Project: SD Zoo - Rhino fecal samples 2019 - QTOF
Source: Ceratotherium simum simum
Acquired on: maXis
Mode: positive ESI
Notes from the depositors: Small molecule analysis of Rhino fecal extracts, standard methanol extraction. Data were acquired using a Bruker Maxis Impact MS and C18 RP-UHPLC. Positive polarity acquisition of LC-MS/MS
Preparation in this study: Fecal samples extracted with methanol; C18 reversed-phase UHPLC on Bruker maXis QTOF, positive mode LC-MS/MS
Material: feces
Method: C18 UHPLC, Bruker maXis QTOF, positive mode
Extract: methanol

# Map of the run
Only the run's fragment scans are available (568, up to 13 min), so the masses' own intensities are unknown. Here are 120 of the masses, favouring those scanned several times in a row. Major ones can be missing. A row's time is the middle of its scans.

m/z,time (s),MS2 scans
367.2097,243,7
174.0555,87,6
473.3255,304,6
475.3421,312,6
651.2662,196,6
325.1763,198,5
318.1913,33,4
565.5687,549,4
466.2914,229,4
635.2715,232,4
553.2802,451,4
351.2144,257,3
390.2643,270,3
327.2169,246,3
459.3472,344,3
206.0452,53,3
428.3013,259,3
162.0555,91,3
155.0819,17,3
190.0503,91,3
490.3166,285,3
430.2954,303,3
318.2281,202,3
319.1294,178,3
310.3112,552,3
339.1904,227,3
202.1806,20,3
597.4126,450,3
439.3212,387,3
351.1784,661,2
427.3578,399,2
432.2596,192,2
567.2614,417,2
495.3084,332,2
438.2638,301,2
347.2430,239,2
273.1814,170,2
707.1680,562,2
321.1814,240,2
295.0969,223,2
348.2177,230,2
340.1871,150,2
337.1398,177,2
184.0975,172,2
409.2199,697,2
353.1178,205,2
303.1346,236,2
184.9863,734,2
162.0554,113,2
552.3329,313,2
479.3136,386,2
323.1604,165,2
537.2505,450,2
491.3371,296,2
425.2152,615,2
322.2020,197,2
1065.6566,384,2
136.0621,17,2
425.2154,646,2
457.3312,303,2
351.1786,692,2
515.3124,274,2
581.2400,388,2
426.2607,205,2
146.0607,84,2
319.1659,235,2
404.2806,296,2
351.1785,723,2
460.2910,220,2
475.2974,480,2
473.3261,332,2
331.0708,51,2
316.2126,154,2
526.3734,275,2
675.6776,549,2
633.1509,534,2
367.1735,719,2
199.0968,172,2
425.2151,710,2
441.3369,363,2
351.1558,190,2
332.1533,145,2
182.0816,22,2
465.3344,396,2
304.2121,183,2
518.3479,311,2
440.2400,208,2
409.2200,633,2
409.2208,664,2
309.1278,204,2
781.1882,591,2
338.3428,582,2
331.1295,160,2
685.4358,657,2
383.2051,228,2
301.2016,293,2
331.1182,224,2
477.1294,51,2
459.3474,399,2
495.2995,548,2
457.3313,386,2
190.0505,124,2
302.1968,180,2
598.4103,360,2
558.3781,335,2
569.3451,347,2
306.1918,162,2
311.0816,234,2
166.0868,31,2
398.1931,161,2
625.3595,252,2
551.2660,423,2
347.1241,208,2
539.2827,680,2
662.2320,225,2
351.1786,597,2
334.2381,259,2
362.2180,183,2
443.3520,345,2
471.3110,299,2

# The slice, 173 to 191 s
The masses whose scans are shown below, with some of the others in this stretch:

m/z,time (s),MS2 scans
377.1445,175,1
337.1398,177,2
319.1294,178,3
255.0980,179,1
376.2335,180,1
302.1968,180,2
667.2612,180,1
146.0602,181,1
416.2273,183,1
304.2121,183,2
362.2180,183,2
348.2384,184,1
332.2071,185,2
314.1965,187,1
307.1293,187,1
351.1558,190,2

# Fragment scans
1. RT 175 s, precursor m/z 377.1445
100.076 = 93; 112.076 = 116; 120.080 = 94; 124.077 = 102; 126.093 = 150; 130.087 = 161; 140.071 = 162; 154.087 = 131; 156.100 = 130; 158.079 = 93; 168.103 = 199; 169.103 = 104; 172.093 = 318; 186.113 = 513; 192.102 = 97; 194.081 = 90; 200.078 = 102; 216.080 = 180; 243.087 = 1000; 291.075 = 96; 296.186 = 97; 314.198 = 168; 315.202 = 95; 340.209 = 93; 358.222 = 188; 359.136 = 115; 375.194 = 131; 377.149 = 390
Tentatively Riboflavin, Cc1cc2nc3c(=O)[nH]c(=O)nc-3n(CC(O)C(O)C(O)CO)c2cc1C (C17H20N4O6, [M+H]+). (p = 0.53). Likely class: Pteridines and derivatives. A better scan would help confirm this.
Ranked candidates for C17H20N4O6 [M+H]+: Riboflavin, Cc1cc2nc3c(=O)[nH]c(=O)nc-3n(CC(O)C(O)C(O)CO)c2cc1C 53%; Cc1cccc2c1nc1c(=O)n(C)c(=O)nc-1n2CC(O)C(O)C(O)CO 6%; Cc1cc2nc3[nH]c(=O)n(CC(O)C(O)C(O)CO)c(=O)c3nc2cc1C 5%; Cc1cc2nc(-c3nnco3)c(=O)n(CC(O)C(O)C(O)CO)c2cc1C 4%; Cc1cc2nc3c(=O)[nH]c(=O)[nH]c3nc2cc1CCC(O)C(O)C(O)CO 4%; something else 28%
Peak formulas, by exact mass: 100.076: C5H10NO+; 112.076: C6H10NO+; 126.093: C7H12NO+; 130.087: C6H12NO2+; 140.071: C7H10NO2+; 154.087: C8H12NO2+; 168.103: C9H14NO2+; 186.113: C9H16NO3+ loss of C8H5N3O3; 192.102: C11H14NO2+ loss of C6H7N3O4; 216.080: C13H12O3+•; 243.087: C11H15O6+ loss of C6H6N4; 359.136: C17H19N4O5+ loss of H2O; 377.149: C17H21N4O6+ (precursor)

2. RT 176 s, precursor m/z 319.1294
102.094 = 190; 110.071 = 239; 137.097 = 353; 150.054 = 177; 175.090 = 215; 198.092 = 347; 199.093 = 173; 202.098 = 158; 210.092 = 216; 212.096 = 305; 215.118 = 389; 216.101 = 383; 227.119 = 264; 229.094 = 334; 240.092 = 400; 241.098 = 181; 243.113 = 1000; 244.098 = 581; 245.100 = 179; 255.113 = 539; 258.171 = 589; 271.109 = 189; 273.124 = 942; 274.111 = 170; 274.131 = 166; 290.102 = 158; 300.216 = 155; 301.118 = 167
Tentative composition C16H19N2O5+. (p = 0.85).
Peak formulas, by exact mass: 137.097: C9H13O+ loss of C7H6N2O4; 198.092: C13H12NO+ loss of C3H7NO4; 210.092: C14H12NO+ loss of C2H7NO4; 215.118: C13H15N2O+ loss of C3H4O4; 227.119: C14H15N2O+ loss of C2H4O4; 229.094: C10H15NO5+•; 243.113: C14H15N2O2+ loss of C2H4O3; 244.098: C14H14NO3+ loss of C2H5NO2; 271.109: C15H15N2O3+ loss of CH4O2; 273.124: C15H17N2O3+ loss of CH2O2; 290.102: C15H16NO5+ loss of CH3N; 301.118: C16H17N2O4+ loss of H2O

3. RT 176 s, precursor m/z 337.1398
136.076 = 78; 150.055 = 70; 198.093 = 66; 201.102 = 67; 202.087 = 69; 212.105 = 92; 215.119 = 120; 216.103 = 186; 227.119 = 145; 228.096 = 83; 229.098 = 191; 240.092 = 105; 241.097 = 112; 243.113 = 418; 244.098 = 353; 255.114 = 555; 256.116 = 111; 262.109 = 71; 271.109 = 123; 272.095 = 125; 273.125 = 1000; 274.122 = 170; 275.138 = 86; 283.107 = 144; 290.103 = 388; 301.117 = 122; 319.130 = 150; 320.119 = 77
Likely formula C16H20N2O6 ([M+H]+, ion C16H21N2O6+). (p = 0.76).
Peak formulas, by exact mass: 136.076: C8H10NO+; 150.055: C8H8NO2+ loss of C8H13NO4; 198.093: C13H12NO+ loss of C3H9NO5; 201.102: C12H13N2O+ loss of C4H8O5; 202.087: C12H12NO2+ loss of C4H9NO4; 215.119: C13H15N2O+ loss of C3H6O5; 216.103: C13H14NO2+ loss of C3H7NO4; 227.119: C14H15N2O+ loss of C2H6O5; 229.098: C13H13N2O2+ loss of C3H8O4; 241.097: C14H13N2O2+; 243.113: C14H15N2O2+ loss of C2H6O4; 244.098: C14H14NO3+ loss of C2H7NO3; 255.114: C15H15N2O2+; 262.109: C14H16NO4+ loss of C2H5NO2; 271.109: C15H15N2O3+; 273.125: C15H17N2O3+ loss of CH2O2 + H2O; 283.107: C13H17NO6+•; 290.103: C15H16NO5+ loss of CH5NO; 319.130: C16H19N2O5+ loss of H2O

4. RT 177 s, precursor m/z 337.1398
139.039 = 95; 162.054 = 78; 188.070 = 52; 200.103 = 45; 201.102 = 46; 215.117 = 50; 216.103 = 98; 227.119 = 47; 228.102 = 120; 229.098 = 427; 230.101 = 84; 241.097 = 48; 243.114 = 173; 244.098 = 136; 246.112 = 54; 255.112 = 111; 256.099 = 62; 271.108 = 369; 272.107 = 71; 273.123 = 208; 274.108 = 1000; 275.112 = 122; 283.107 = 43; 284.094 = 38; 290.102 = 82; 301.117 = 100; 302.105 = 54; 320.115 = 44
Likely formula C16H20N2O6 ([M+H]+, ion C16H21N2O6+). (p = 0.72).
Peak formulas, by exact mass: 139.039: C7H7O3+ loss of C9H14N2O3; 201.102: C12H13N2O+ loss of C4H8O5; 216.103: C13H14NO2+ loss of C3H7NO4; 227.119: C14H15N2O+ loss of C2H6O5; 228.102: C14H14NO2+ loss of C2H7NO4; 229.098: C13H13N2O2+ loss of C3H8O4; 241.097: C14H13N2O2+; 243.114: C14H15N2O2+ loss of C2H6O4; 244.098: C14H14NO3+ loss of C2H7NO3; 255.112: C12H17NO5+•; 256.099: C15H14NO3+; 271.108: C15H15N2O3+; 273.123: C15H17N2O3+ loss of CH2O2 + H2O; 274.108: C15H16NO4+ loss of CH5NO2; 290.102: C15H16NO5+ loss of CH5NO; 320.115: C16H18NO6+ loss of NH3

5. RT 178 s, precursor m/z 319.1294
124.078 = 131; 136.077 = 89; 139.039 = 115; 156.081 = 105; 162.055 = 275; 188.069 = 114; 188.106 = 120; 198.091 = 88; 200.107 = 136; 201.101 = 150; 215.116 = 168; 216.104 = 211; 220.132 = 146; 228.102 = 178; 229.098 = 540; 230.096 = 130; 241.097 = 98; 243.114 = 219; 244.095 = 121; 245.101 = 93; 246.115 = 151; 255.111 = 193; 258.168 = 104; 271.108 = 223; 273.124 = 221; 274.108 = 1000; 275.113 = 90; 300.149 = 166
Elutes with scan 3, and together they fit one molecule, C16H20N2O6, as [M+H]+ there and [M+H-H2O]+ here. The ion is then C16H19N2O5+.
Peak formulas, by exact mass: 139.039: C7H7O3+ loss of C9H12N2O2; 156.081: C11H10N+ loss of C5H9NO5; 162.055: C9H8NO2+ loss of C7H11NO3; 198.091: C13H12NO+ loss of C3H7NO4; 200.107: C13H14NO+ loss of C3H5NO4; 228.102: C14H14NO2+ loss of C2H5NO3; 229.098: C13H13N2O2+ loss of C3H6O3; 230.096: C14H14O3+•; 241.097: C14H13N2O2+ loss of C2H6O3; 243.114: C14H15N2O2+ loss of C2H4O3; 255.111: C12H17NO5+•; 271.108: C15H15N2O3+ loss of CH4O2; 273.124: C15H17N2O3+ loss of CH2O2; 274.108: C15H16NO4+ loss of CH3NO

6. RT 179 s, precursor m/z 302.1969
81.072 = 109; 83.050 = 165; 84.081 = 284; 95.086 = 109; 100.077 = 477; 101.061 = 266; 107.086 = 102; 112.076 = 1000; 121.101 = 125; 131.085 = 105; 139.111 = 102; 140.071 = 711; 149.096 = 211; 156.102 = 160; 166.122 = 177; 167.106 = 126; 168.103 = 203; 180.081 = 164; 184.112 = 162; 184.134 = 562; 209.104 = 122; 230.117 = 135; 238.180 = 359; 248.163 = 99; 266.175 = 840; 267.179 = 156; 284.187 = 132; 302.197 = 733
Likely formula C15H27NO5 ([M+H]+, ion C15H28NO5+). (p = 0.79).
Peak formulas, by exact mass: 83.050: C5H7O+; 84.081: C5H10N+; 95.086: C7H11+; 100.077: C5H10NO+; 101.061: C5H9O2+; 107.086: C8H11+ loss of C7H17NO5; 112.076: C6H10NO+ loss of C9H18O4; 121.101: C9H13+ loss of C6H15NO5; 131.085: C10H11+; 139.111: C9H15O+ loss of C6H13NO4; 140.071: C7H10NO2+ loss of C8H18O3; 149.096: C10H13O+; 156.102: C8H14NO2+ loss of C7H14O3; 168.103: C9H14NO2+ loss of C6H14O3; 184.112: C13H14N+; 184.134: C10H18NO2+ loss of C5H10O3; 266.175: C15H24NO3+ loss of 2 H2O; 284.187: C15H26NO4+ loss of H2O; 302.197: C15H28NO5+ (precursor)

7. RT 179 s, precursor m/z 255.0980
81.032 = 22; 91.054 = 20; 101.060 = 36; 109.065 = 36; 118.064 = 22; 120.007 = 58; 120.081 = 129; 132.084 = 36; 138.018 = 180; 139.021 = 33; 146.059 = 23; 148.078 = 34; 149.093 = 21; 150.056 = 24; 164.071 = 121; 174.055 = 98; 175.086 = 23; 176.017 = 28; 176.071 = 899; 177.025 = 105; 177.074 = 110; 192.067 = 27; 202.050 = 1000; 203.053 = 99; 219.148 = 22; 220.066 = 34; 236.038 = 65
The ion is C11H15N2O5+. (p = 0.91).
Peak formulas, by exact mass: 120.081: C8H10N+ loss of C3H5NO5; 138.018: C6H4NO3+ loss of C5H11NO2; 164.071: C9H10NO2+ loss of C2H5NO3; 174.055: C10H8NO2+; 176.071: C10H10NO2+ loss of CH5NO3

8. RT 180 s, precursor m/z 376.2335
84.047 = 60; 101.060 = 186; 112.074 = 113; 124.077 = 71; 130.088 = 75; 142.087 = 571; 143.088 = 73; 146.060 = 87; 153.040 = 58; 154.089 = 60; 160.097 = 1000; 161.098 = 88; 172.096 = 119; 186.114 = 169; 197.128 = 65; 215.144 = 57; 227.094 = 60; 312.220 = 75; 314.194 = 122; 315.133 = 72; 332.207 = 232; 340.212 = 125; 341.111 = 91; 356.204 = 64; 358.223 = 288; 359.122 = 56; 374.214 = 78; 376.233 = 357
Tentative composition C18H34NO7+. (p = 0.59).
Peak formulas, by exact mass: 101.060: C5H9O2+; 124.077: C7H10NO+; 142.087: C7H12NO2+; 146.060: C9H8NO+; 153.040: C4H9O6+; 160.097: C7H14NO3+; 186.114: C9H16NO3+ loss of C9H18O4; 215.144: C15H19O+; 312.220: C17H30NO4+ loss of CH2O2 + H2O; 332.207: C16H30NO6+ loss of C2H4O; 340.212: C18H30NO5+ loss of 2 H2O; 358.223: C18H32NO6+ loss of H2O; 376.233: C18H34NO7+ (precursor)

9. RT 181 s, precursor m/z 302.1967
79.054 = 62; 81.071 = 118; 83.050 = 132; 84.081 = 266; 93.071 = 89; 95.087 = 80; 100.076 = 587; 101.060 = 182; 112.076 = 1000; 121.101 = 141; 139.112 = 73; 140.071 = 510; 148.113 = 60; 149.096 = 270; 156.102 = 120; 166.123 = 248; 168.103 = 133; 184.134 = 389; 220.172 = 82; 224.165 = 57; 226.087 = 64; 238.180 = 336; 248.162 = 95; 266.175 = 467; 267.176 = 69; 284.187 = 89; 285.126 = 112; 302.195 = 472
The ion is C15H28NO5+. (p = 0.92).
Peak formulas, by exact mass: 79.054: C6H7+; 81.071: C6H9+; 83.050: C5H7O+; 84.081: C5H10N+; 93.071: C7H9+; 95.087: C7H11+; 100.076: C5H10NO+; 101.060: C5H9O2+; 112.076: C6H10NO+ loss of C9H18O4; 121.101: C9H13+ loss of C6H15NO5; 139.112: C9H15O+ loss of C6H13NO4; 140.071: C7H10NO2+ loss of C8H18O3; 148.113: C10H14N+; 149.096: C10H13O+; 156.102: C8H14NO2+ loss of C7H14O3; 166.123: C10H16NO+ loss of C5H12O4; 168.103: C9H14NO2+ loss of C6H14O3; 184.134: C10H18NO2+ loss of C5H10O3; 224.165: C13H22NO2+ loss of C2H6O3; 238.180: C14H24NO2+ loss of CH2O2 + H2O; 266.175: C15H24NO3+ loss of 2 H2O; 284.187: C15H26NO4+ loss of H2O; 302.195: C15H28NO5+ (precursor)

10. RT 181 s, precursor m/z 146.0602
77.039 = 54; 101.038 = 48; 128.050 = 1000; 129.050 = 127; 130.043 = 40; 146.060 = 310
The ion is C9H8NO+. (p = 1.00).
Peak formulas, by exact mass: 77.039: C6H5+ loss of C3H3NO; 101.038: C8H5+ loss of CH3NO; 128.050: C9H6N+ loss of H2O; 146.060: C9H8NO+ (precursor)

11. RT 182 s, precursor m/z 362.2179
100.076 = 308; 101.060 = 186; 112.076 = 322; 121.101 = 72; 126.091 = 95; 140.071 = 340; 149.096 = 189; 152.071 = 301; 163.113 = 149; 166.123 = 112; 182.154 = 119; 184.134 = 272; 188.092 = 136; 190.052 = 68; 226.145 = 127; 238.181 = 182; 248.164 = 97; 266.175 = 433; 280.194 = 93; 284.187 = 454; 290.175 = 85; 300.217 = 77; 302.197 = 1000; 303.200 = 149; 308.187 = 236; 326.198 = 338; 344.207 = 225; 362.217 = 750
Likely formula C17H31NO7 ([M+H]+, ion C17H32NO7+). (p = 0.98).
Peak formulas, by exact mass: 100.076: C5H10NO+; 101.060: C5H9O2+; 112.076: C6H10NO+; 121.101: C9H13+; 126.091: C7H12NO+; 140.071: C7H10NO2+; 149.096: C10H13O+; 152.071: C8H10NO2+; 163.113: C11H15O+; 166.123: C10H16NO+ loss of C7H16O6; 182.154: C11H20NO+ loss of C6H12O6; 184.134: C10H18NO2+ loss of C7H14O5; 188.092: C8H14NO4+ loss of C9H18O3; 226.145: C12H20NO3+ loss of C5H12O4; 238.181: C14H24NO2+ loss of C3H8O5; 266.175: C15H24NO3+; 284.187: C15H26NO4+ loss of C2H6O3; 290.175: C17H24NO3+; 300.217: C16H30NO4+ loss of CH2O3; 302.197: C15H28NO5+ loss of C2H4O2; 308.187: C17H26NO4+ loss of 3 H2O; 326.198: C17H28NO5+ loss of 2 H2O; 344.207: C17H30NO6+ loss of H2O; 362.217: C17H32NO7+ (precursor)

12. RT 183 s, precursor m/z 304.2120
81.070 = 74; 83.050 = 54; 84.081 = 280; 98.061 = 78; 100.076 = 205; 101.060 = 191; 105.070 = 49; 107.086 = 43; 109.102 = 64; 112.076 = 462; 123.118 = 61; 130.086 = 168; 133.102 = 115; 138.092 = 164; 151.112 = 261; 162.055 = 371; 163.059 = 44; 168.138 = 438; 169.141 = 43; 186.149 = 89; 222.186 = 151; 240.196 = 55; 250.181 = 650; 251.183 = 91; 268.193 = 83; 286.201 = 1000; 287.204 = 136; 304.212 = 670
Likely formula C15H29NO5 ([M+H]+, ion C15H30NO5+). (p = 0.99).
Ranked candidates for C15H29NO5 [M+H]+: O=C(O)CCCCCCCC(O)CNCCCCC(=O)O (in silico) 11%; something else 89%
Peak formulas, by exact mass: 81.070: C6H9+; 83.050: C5H7O+; 84.081: C5H10N+; 98.061: C5H8NO+; 100.076: C5H10NO+; 101.060: C5H9O2+; 105.070: C8H9+; 107.086: C8H11+; 109.102: C8H13+ loss of C7H17NO5; 112.076: C6H10NO+ loss of C9H20O4; 123.118: C9H15+ loss of C6H15NO5; 130.086: C6H12NO2+ loss of C9H18O3; 133.102: C10H13+; 138.092: C8H12NO+; 151.112: C10H15O+; 168.138: C10H18NO+ loss of C5H12O4; 186.149: C10H20NO2+ loss of C5H10O3; 222.186: C14H24NO+; 240.196: C14H26NO2+ loss of CH2O2 + H2O; 250.181: C15H24NO2+ loss of 3 H2O; 268.193: C15H26NO3+ loss of 2 H2O; 286.201: C15H28NO4+ loss of H2O; 304.212: C15H30NO5+ (precursor)

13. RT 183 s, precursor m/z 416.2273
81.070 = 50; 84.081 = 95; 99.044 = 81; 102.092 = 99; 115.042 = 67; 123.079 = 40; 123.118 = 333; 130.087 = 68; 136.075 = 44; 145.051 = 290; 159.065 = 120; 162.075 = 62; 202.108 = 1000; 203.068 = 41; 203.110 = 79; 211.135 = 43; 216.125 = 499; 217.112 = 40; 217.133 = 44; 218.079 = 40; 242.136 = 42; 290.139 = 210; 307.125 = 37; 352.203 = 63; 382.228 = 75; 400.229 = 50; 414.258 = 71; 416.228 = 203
Likely formula C20H33NO8 ([M+H]+, ion C20H34NO8+). (p = 0.89).
Peak formulas, by exact mass: 81.070: C6H9+; 84.081: C5H10N+; 99.044: C5H7O2+; 102.092: C5H12NO+; 123.118: C9H15+; 130.087: C6H12NO2+; 159.065: C7H11O4+; 202.108: C9H16NO4+; 216.125: C10H18NO4+; 416.228: C20H34NO8+ (precursor)

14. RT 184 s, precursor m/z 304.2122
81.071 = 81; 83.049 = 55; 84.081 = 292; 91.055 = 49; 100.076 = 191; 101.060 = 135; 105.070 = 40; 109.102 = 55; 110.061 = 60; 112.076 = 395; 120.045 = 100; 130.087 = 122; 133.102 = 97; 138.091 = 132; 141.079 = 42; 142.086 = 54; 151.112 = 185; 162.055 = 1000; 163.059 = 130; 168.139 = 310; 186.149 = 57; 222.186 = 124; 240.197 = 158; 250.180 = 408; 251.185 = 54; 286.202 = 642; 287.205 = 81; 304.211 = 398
Likely formula C15H29NO5 ([M+H]+, ion C15H30NO5+). (p = 0.98). Likely class: Fatty Acyls.
Ranked candidates for C15H29NO5 [M+H]+: O=C(O)CCCCCCCC(O)CNCCCCC(=O)O (in silico) 11%; something else 89%
Peak formulas, by exact mass: 81.071: C6H9+; 83.049: C5H7O+; 84.081: C5H10N+; 91.055: C7H7+; 100.076: C5H10NO+; 101.060: C5H9O2+; 105.070: C8H9+; 109.102: C8H13+ loss of C7H17NO5; 110.061: C6H8NO+; 112.076: C6H10NO+ loss of C9H20O4; 120.045: C7H6NO+; 130.087: C6H12NO2+ loss of C9H18O3; 133.102: C10H13+; 138.091: C8H12NO+; 151.112: C10H15O+; 168.139: C10H18NO+ loss of C5H12O4; 186.149: C10H20NO2+ loss of C5H10O3; 222.186: C14H24NO+; 240.197: C14H26NO2+ loss of CH2O2 + H2O; 250.180: C15H24NO2+ loss of 3 H2O; 286.202: C15H28NO4+ loss of H2O; 304.211: C15H30NO5+ (precursor)

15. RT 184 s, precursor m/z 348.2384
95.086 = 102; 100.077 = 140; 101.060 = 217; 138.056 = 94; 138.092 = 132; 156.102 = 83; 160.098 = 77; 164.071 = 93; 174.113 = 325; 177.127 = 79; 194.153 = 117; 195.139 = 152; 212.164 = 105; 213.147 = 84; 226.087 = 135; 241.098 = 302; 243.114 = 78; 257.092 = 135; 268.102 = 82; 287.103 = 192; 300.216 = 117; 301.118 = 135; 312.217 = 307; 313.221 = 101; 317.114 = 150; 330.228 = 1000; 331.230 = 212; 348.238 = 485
Tentative composition C17H34NO6+. (p = 0.80).
Peak formulas, by exact mass: 95.086: C7H11+; 100.077: C5H10NO+; 101.060: C5H9O2+; 138.056: C7H8NO2+; 138.092: C8H12NO+; 156.102: C8H14NO2+ loss of C9H20O4; 160.098: C7H14NO3+ loss of C10H20O3; 164.071: C9H10NO2+; 174.113: C8H16NO3+ loss of C9H18O3; 312.217: C17H30NO4+ loss of 2 H2O; 330.228: C17H32NO5+ loss of H2O; 348.238: C17H34NO6+ (precursor)

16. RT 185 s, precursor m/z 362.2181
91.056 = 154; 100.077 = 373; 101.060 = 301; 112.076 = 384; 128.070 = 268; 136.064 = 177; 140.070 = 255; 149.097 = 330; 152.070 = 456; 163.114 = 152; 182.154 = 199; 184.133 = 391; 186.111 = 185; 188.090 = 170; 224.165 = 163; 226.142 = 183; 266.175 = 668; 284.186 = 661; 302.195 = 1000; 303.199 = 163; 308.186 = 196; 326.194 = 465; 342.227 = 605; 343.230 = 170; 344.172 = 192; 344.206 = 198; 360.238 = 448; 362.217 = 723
The ion is C17H32NO7+. A better scan would help confirm this.

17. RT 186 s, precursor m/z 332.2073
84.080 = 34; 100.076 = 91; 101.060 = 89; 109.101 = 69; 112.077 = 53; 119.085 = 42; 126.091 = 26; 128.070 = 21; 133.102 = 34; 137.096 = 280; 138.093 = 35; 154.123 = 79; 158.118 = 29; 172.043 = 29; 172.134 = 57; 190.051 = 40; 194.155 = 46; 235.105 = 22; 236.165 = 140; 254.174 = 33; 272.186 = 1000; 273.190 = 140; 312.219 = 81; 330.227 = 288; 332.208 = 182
Likely formula C16H29NO6 ([M+H]+, ion C16H30NO6+). A better scan would help confirm this. (p = 0.73).
Peak formulas, by exact mass: 100.076: C5H10NO+; 101.060: C5H9O2+; 109.101: C8H13+; 119.085: C9H11+; 137.096: C9H13O+ loss of C7H17NO5; 154.123: C9H16NO+ loss of C7H14O5; 172.134: C9H18NO2+ loss of C7H12O4; 194.155: C12H20NO+ loss of C4H10O5; 236.165: C14H22NO2+; 272.186: C14H26NO4+ loss of C2H4O2; 332.208: C16H30NO6+ (precursor)

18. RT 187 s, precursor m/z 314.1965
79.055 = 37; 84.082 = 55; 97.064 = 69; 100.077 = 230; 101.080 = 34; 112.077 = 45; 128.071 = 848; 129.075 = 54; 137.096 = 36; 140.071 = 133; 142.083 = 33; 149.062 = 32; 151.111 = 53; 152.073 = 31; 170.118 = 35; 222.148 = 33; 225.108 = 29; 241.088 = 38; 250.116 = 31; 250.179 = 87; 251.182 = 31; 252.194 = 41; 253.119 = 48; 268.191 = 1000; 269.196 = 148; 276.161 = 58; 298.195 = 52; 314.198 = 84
The ion is C16H28NO5+. (p = 0.98).
Peak formulas, by exact mass: 84.082: C5H10N+; 97.064: C6H9O+; 100.077: C5H10NO+; 112.077: C6H10NO+; 128.071: C6H10NO2+ loss of C10H18O3; 140.071: C7H10NO2+ loss of C9H18O3; 268.191: C15H26NO3+ loss of CH2O2; 314.198: C16H28NO5+ (precursor)

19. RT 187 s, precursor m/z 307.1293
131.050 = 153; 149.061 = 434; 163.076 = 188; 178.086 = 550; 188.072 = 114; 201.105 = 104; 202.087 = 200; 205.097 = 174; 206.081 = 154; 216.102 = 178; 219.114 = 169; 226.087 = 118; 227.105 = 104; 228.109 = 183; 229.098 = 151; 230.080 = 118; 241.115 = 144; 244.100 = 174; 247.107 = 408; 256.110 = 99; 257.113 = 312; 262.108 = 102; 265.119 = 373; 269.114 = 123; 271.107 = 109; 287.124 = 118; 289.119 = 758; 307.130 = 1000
Likely formula C15H18N2O5 ([M+H]+, ion C15H19N2O5+). (p = 0.79).
Peak formulas, by exact mass: 131.050: C9H7O+ loss of C6H12N2O4; 149.061: C9H9O2+ loss of C6H10N2O3; 163.076: C10H11O2+ loss of C5H8N2O3; 178.086: C10H12NO2+ loss of C5H7NO3; 202.087: C12H12NO2+ loss of C3H7NO3; 205.097: C11H13N2O2+ loss of C4H6O3; 216.102: C13H14NO2+ loss of C2H5NO3; 219.114: C12H15N2O2+ loss of C3H4O3; 226.087: C14H12NO2+; 229.098: C13H13N2O2+ loss of C2H6O3; 262.108: C14H16NO4+ loss of CH3NO; 265.119: C13H17N2O4+ loss of C2H2O; 269.114: C12H17N2O5+ loss of C3H2; 289.119: C15H17N2O4+ loss of H2O; 307.130: C15H19N2O5+ (precursor)

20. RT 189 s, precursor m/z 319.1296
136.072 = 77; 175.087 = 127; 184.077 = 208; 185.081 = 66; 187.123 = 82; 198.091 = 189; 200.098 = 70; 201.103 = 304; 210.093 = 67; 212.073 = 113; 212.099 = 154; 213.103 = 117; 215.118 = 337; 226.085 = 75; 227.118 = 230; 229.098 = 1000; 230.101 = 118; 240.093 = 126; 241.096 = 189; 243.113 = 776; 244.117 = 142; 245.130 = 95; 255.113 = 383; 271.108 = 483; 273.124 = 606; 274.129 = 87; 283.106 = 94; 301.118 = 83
This mass peaks at the same time as that of scan 3, and the two masses fit one molecule, C16H20N2O6, as [M+H]+ there and [M+H-H2O]+ here. The ion is then C16H19N2O5+.
Peak formulas, by exact mass: 175.087: C10H11N2O+ loss of C6H8O4; 184.077: C12H10NO+ loss of C4H9NO4; 187.123: C12H15N2+ loss of C4H4O5; 198.091: C13H12NO+ loss of C3H7NO4; 201.103: C12H13N2O+ loss of C4H6O4; 210.093: C14H12NO+ loss of C2H7NO4; 213.103: C13H13N2O+ loss of C3H6O4; 215.118: C13H15N2O+ loss of C3H4O4; 227.118: C14H15N2O+ loss of C2H4O4; 229.098: C13H13N2O2+ loss of C3H6O3; 241.096: C11H15NO5+•; 243.113: C14H15N2O2+ loss of C2H4O3; 245.130: C14H17N2O2+ loss of C2H2O3; 255.113: C15H15N2O2+ loss of CH2O2 + H2O; 271.108: C15H15N2O3+ loss of CH4O2; 273.124: C15H17N2O3+ loss of CH2O2; 301.118: C16H17N2O4+ loss of H2O

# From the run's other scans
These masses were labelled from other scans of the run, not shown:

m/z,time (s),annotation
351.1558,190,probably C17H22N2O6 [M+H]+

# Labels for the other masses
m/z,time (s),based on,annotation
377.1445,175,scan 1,"tentatively Riboflavin, C17H20N4O6 [M+H]+"
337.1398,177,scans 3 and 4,probably C16H20N2O6 [M+H]+
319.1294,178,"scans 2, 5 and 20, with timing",probably [M+H-H2O]+ of the molecule that gives 337.1398 (C16H20N2O6)
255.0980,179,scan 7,C11H15N2O5+
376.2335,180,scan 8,tentatively C18H34NO7+
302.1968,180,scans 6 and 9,probably C15H27NO5 [M+H]+
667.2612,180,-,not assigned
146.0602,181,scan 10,C9H8NO+
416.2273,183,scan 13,probably C20H33NO8 [M+H]+
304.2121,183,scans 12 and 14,probably C15H29NO5 [M+H]+
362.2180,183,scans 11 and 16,probably C17H31NO7 [M+H]+
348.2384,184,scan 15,tentatively C17H34NO6+
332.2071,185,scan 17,probably C16H29NO6 [M+H]+
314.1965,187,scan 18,C16H28NO5+
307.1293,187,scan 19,probably C15H18N2O5 [M+H]+

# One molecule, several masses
- At 177 s, 2 masses probably come from one molecule, C16H20N2O6: 337.1398 [M+H]+ and 319.1294 [M+H-H2O]+.